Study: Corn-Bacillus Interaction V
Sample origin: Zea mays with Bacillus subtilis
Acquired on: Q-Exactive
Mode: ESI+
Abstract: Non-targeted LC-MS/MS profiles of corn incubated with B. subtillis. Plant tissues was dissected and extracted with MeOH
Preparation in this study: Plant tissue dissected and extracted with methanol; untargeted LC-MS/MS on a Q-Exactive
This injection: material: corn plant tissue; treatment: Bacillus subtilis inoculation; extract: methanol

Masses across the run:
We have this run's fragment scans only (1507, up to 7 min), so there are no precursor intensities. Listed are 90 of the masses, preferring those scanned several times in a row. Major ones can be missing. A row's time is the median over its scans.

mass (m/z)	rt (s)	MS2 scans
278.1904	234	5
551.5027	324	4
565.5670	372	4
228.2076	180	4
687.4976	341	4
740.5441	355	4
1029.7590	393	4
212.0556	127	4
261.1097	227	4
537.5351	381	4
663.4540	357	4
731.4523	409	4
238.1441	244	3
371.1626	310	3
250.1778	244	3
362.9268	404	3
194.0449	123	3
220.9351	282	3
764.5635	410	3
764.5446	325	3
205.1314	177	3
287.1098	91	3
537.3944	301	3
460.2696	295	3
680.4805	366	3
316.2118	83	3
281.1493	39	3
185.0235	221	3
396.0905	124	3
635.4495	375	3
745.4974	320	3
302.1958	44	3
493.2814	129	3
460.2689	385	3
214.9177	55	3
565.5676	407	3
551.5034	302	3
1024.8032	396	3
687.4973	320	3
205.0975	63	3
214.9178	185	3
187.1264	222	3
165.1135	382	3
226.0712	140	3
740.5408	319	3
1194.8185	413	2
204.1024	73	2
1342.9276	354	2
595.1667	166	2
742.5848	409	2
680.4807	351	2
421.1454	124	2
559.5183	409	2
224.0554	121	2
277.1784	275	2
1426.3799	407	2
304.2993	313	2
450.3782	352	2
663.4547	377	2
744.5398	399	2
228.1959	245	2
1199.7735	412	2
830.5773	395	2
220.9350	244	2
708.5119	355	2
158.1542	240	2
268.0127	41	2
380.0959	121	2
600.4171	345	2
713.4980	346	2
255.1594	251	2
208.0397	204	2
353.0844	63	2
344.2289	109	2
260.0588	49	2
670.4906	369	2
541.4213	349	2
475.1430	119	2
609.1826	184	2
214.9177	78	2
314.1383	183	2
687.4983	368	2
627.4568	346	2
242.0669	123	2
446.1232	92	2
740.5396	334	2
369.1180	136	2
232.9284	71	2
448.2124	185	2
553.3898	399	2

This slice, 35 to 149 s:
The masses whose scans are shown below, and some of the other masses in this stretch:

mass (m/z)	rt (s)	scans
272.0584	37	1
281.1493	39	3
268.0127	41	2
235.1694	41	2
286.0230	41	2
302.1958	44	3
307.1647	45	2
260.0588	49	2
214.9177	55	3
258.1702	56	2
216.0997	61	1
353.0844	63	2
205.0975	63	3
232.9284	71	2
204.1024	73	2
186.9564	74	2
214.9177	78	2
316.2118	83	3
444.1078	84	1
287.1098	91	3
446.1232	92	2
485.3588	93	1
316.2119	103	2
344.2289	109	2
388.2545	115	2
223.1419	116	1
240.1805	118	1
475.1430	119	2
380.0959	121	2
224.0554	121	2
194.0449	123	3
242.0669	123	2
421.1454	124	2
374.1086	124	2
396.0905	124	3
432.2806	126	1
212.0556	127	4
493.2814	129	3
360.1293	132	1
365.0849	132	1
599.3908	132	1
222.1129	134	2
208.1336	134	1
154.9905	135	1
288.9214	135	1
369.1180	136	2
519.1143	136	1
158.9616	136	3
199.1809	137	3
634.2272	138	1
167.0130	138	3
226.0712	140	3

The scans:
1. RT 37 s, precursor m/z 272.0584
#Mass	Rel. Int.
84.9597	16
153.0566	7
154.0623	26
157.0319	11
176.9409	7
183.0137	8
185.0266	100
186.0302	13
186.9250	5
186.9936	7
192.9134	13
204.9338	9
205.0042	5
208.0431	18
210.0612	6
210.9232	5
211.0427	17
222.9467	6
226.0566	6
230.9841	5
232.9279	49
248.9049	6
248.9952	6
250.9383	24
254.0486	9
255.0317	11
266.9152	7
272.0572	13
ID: Best ion formula, uncertain: C11H14NO5S+.
Fragment ions: m/z 272.0572 precursor | m/z 255.0317 C11H11O5S+ loss of NH3 | m/z 254.0486 C11H12NO4S+ loss of H2O | m/z 211.0427 C10H11O3S+ loss of CH3NO2 | m/z 208.0431 C10H10NO2S+ loss of CH2O2 + H2O | m/z 185.0266 C8H9O3S+ loss of C3H5NO2 | m/z 157.0319 C7H9O2S+ loss of C4H5NO3 | m/z 154.0623 C8H10O3+•

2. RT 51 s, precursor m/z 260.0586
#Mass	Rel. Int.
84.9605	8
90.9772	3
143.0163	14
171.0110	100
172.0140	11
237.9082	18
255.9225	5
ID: Ion formula C10H14NO5S+; adduct and structure open. Class: Carboxylic acids and derivatives.
Fragment ions: m/z 171.0110 C7H7O3S+ loss of C3H7NO2 | m/z 143.0163 C6H7O2S+ loss of C4H7NO3

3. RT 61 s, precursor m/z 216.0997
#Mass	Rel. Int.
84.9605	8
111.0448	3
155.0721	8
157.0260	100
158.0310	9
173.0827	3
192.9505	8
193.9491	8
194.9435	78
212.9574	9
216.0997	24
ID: Ion formula C11H15NNaO2+; adduct and structure open. Another ion of the same compound would help confirm this.
Fragment ions: m/z 216.0997 precursor | m/z 157.0260 C8H6NaO2+ loss of C3H9N

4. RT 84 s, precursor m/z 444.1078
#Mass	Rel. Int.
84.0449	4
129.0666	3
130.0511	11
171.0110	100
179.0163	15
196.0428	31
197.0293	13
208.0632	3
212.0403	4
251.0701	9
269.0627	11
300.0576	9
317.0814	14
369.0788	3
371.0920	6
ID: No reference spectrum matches. Candidate ion formulas, none certain: C17H22N3O9S+, score 0.33.

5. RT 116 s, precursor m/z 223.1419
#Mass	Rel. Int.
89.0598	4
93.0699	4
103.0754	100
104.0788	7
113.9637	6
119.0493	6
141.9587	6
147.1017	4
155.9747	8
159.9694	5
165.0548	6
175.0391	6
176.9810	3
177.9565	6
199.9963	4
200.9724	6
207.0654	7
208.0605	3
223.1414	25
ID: Ion formula C10H20N2NaO2+; adduct and structure open. Another ion of the same compound would help confirm this.
Fragment ions: m/z 223.1414 precursor | m/z 119.0493 C8H7O+ | m/z 103.0754 C5H11O2+ loss of C5H9N2Na | m/z 93.0699 C7H9+

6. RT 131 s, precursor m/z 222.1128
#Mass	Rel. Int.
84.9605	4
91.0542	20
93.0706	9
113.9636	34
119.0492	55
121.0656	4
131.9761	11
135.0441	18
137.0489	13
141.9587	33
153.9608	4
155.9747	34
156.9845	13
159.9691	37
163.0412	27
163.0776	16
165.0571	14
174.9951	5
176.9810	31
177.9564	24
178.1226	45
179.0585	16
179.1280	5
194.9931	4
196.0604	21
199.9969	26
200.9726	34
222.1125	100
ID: Best ion formula, uncertain: C12H16NO3+. Some main peaks are unassigned, so the spectrum may be mixed.

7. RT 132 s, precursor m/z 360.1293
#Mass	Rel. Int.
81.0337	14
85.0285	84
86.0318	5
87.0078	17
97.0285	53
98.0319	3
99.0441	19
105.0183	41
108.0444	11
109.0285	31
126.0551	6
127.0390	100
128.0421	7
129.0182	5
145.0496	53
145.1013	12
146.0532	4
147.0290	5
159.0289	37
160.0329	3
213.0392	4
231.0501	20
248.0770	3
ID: Likely O=C(O)CC(=O)OCC1OC(Oc2ccccc2)C(O)C(O)C1O or a close isomer (C15H18O9, [M+NH4]+).
Fragment ions: m/z 231.0501 C9H11O7+ loss of C6H11NO2 | m/z 159.0289 C6H7O5+ | m/z 147.0290 C5H7O5+ | m/z 145.1013 C11H13+ | m/z 145.0496 C6H9O4+ | m/z 129.0182 C5H5O4+ | m/z 127.0390 C6H7O3+ | m/z 109.0285 C6H5O2+ | m/z 105.0183 C3H5O4+ | m/z 99.0441 C5H7O2+ | m/z 97.0285 C5H5O2+ | m/z 87.0078 C3H3O3+ | m/z 85.0285 C4H5O2+ | m/z 81.0337 C5H5O+

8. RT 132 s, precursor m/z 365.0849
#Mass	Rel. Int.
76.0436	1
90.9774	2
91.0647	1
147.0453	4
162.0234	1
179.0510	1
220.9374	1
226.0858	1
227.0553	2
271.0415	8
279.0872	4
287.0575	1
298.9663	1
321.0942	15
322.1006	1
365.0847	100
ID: Appears at about the same time as scan 7, and together they fit one molecule, C15H18O9, as [M+NH4]+ there and [M+Na]+ here. [M+Na]+ of C15H18O9; a weak lead is O=C(O)CC(=O)OCC1OC(Oc2ccccc2)C(O)C(O)C1O or something close to it.
Fragment ions: m/z 365.0847 precursor | m/z 321.0942 C14H18NaO7+ loss of CO2 | m/z 279.0872 C14H15O6+ loss of CH3NaO3 | m/z 271.0415 C9H12NaO8+ loss of C6H6O | m/z 227.0553 C10H11O6+ loss of C5H7NaO3

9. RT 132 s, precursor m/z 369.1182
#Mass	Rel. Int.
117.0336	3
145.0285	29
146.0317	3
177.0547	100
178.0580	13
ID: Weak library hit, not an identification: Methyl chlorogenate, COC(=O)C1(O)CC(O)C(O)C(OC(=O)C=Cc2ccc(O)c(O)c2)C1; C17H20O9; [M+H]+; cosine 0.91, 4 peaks. No formula scored well.

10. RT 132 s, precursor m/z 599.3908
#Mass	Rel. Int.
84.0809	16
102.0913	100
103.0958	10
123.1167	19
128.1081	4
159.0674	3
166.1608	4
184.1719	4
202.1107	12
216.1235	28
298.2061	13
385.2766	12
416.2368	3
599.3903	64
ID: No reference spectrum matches. No formula scored well. Small ions: 123.1167 C9H15+, 84.0809 C5H10N+. Often a marker: 84.0809 (lysine or pipecolate immonium); isomers are possible.

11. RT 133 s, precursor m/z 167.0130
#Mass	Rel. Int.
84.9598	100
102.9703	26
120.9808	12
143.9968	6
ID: Likely calcium adduct ion: CaC5H7N2O2+.

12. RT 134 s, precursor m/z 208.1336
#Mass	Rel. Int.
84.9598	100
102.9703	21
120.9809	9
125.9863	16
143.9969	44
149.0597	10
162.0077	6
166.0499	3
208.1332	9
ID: Best ion formula, uncertain: C12H18NO2+. Some main peaks are unassigned, so the spectrum may be mixed.

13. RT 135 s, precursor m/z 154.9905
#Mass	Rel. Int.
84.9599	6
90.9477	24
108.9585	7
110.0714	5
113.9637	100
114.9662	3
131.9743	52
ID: Likely inorganic or metal-containing ion.

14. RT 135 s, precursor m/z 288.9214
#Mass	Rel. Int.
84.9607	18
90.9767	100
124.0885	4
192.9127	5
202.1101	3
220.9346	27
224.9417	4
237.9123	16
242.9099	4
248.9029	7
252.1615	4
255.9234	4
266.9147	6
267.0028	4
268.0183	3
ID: Likely inorganic or metal-containing ion.

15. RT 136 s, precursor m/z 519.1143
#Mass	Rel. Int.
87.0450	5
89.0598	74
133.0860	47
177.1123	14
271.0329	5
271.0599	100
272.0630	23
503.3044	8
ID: [M+H]+ of C24H22O13; a weak lead is O=C(O)CC(=O)OCC1OC(Oc2cc(O)c3c(=O)cc(-c4ccc(O)cc4)oc3c2)C(O)C(O)C1O or something close to it.
Ranked candidates: O=C(O)CC(=O)OCC1OC(Oc2cc(O)c3c(=O)cc(-c4ccc(O)cc4)oc3c2)C(O)C(O)C1O as [M+H]+ 0.07 | Pelargonidin 3-O-(6-O-malonyl-glucoside), O=C(O)CC(=O)OCC1OC(Oc2cc3c(O)cc(O)cc3[o+]c2-c2ccc(O)cc2)C(O)C(O)C1O as [M]+ 0.06 | other 0.87
Fragment ions: m/z 271.0599 C15H11O5+ | m/z 133.0860 C6H13O3+ | m/z 89.0598 C4H9O2+ | m/z 87.0450 C4H7O2+

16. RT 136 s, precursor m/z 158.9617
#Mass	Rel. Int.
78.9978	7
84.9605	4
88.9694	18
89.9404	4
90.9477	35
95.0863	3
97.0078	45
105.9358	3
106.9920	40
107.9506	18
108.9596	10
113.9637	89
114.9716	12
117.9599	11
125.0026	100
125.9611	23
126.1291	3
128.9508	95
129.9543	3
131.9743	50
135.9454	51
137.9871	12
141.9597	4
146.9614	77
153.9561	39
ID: Likely salt cluster ion.

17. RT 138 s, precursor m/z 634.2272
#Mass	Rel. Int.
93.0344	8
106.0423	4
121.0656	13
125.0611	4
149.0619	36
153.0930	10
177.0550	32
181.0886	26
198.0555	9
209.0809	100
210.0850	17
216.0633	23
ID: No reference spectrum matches. No formula scored well. Small ions: 121.0656 C8H9O+, 93.0344 C6H5O+.

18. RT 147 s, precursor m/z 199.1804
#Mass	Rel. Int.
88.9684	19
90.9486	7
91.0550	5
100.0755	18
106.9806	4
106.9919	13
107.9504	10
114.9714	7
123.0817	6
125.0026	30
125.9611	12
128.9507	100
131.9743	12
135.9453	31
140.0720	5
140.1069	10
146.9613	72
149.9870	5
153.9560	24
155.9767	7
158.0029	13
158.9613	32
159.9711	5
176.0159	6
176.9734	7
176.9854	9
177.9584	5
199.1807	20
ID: Best ion formula, uncertain: C11H23N2O+. The call may need more than this one scan. Some main peaks are unassigned, so the spectrum may be mixed.

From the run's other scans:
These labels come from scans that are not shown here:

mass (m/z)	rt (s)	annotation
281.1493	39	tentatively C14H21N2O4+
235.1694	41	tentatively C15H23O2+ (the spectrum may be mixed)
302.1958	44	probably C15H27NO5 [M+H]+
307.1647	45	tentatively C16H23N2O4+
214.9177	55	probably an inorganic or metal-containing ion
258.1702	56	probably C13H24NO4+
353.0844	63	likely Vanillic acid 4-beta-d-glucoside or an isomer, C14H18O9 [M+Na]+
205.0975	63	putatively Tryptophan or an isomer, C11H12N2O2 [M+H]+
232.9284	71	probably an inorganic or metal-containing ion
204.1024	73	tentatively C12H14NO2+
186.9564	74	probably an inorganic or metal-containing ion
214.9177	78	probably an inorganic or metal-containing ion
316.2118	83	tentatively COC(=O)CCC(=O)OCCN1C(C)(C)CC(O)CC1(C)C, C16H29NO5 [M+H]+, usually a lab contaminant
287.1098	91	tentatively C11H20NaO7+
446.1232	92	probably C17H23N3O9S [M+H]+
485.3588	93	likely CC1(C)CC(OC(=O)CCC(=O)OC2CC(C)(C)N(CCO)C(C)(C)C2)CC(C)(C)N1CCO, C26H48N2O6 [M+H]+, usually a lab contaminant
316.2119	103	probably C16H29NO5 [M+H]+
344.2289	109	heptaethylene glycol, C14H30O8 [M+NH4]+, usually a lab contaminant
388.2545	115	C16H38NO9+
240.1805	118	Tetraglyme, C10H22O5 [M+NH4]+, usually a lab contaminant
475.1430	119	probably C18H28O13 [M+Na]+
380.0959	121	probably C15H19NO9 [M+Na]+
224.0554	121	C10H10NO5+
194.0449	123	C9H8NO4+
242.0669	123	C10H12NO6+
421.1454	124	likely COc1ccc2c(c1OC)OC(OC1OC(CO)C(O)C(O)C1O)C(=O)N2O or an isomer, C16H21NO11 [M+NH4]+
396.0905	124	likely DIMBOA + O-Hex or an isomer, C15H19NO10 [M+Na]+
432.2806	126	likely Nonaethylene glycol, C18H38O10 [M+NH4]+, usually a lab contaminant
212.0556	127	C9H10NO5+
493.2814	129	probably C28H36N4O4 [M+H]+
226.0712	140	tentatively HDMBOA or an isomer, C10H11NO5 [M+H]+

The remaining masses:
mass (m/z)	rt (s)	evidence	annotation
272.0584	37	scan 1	tentatively C11H14NO5S+
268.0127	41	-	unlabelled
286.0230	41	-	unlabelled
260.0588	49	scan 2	C10H14NO5S+
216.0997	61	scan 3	probably C11H15NNaO2+
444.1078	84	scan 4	unlabelled
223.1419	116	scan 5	probably C10H20N2NaO2+
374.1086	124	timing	probably [M+H]+ of the molecule that gives 396.0905 (likely DIMBOA + O-Hex or an isomer)
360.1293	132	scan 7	likely O=C(O)CC(=O)OCC1OC(Oc2ccccc2)C(O)C(O)C1O or an isomer, C15H18O9 [M+NH4]+
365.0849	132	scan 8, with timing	probably [M+Na]+ of the molecule that gives 360.1293 (likely O=C(O)CC(=O)OCC1OC(Oc2ccccc2)C(O)C(O)C1O or an isomer)
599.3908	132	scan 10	unlabelled
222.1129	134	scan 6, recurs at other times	tentatively C12H16NO3+ (the spectrum may be mixed) (perhaps background, or a peak's tail)
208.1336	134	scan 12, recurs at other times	tentatively C12H18NO2+ (the spectrum may be mixed) (perhaps background, or a peak's tail)
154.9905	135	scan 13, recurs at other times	probably an inorganic or metal-containing ion (perhaps background, or a peak's tail)
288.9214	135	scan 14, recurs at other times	probably an inorganic or metal-containing ion (perhaps background, or a peak's tail)
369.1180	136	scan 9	unlabelled
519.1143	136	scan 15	tentatively O=C(O)CC(=O)OCC1OC(Oc2cc(O)c3c(=O)cc(-c4ccc(O)cc4)oc3c2)C(O)C(O)C1O or an isomer, C24H22O13 [M+H]+
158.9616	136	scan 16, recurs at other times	probably a salt cluster ion (perhaps background, or a peak's tail)
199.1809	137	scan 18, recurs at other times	tentatively C11H23N2O+ (the spectrum may be mixed) (perhaps background, or a peak's tail)
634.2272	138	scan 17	unlabelled
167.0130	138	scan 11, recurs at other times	probably a calcium adduct ion (perhaps background, or a peak's tail)

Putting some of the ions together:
- At 124 s, 2 masses probably come from one molecule, likely DIMBOA + O-Hex or an isomer (C15H19NO10): 396.0905 [M+Na]+ and 374.1086 [M+H]+.
- At 132 s, 2 masses probably come from one molecule, likely O=C(O)CC(=O)OCC1OC(Oc2ccccc2)C(O)C(O)C1O or an isomer (C15H18O9): 360.1293 [M+NH4]+ and 365.0849 [M+Na]+.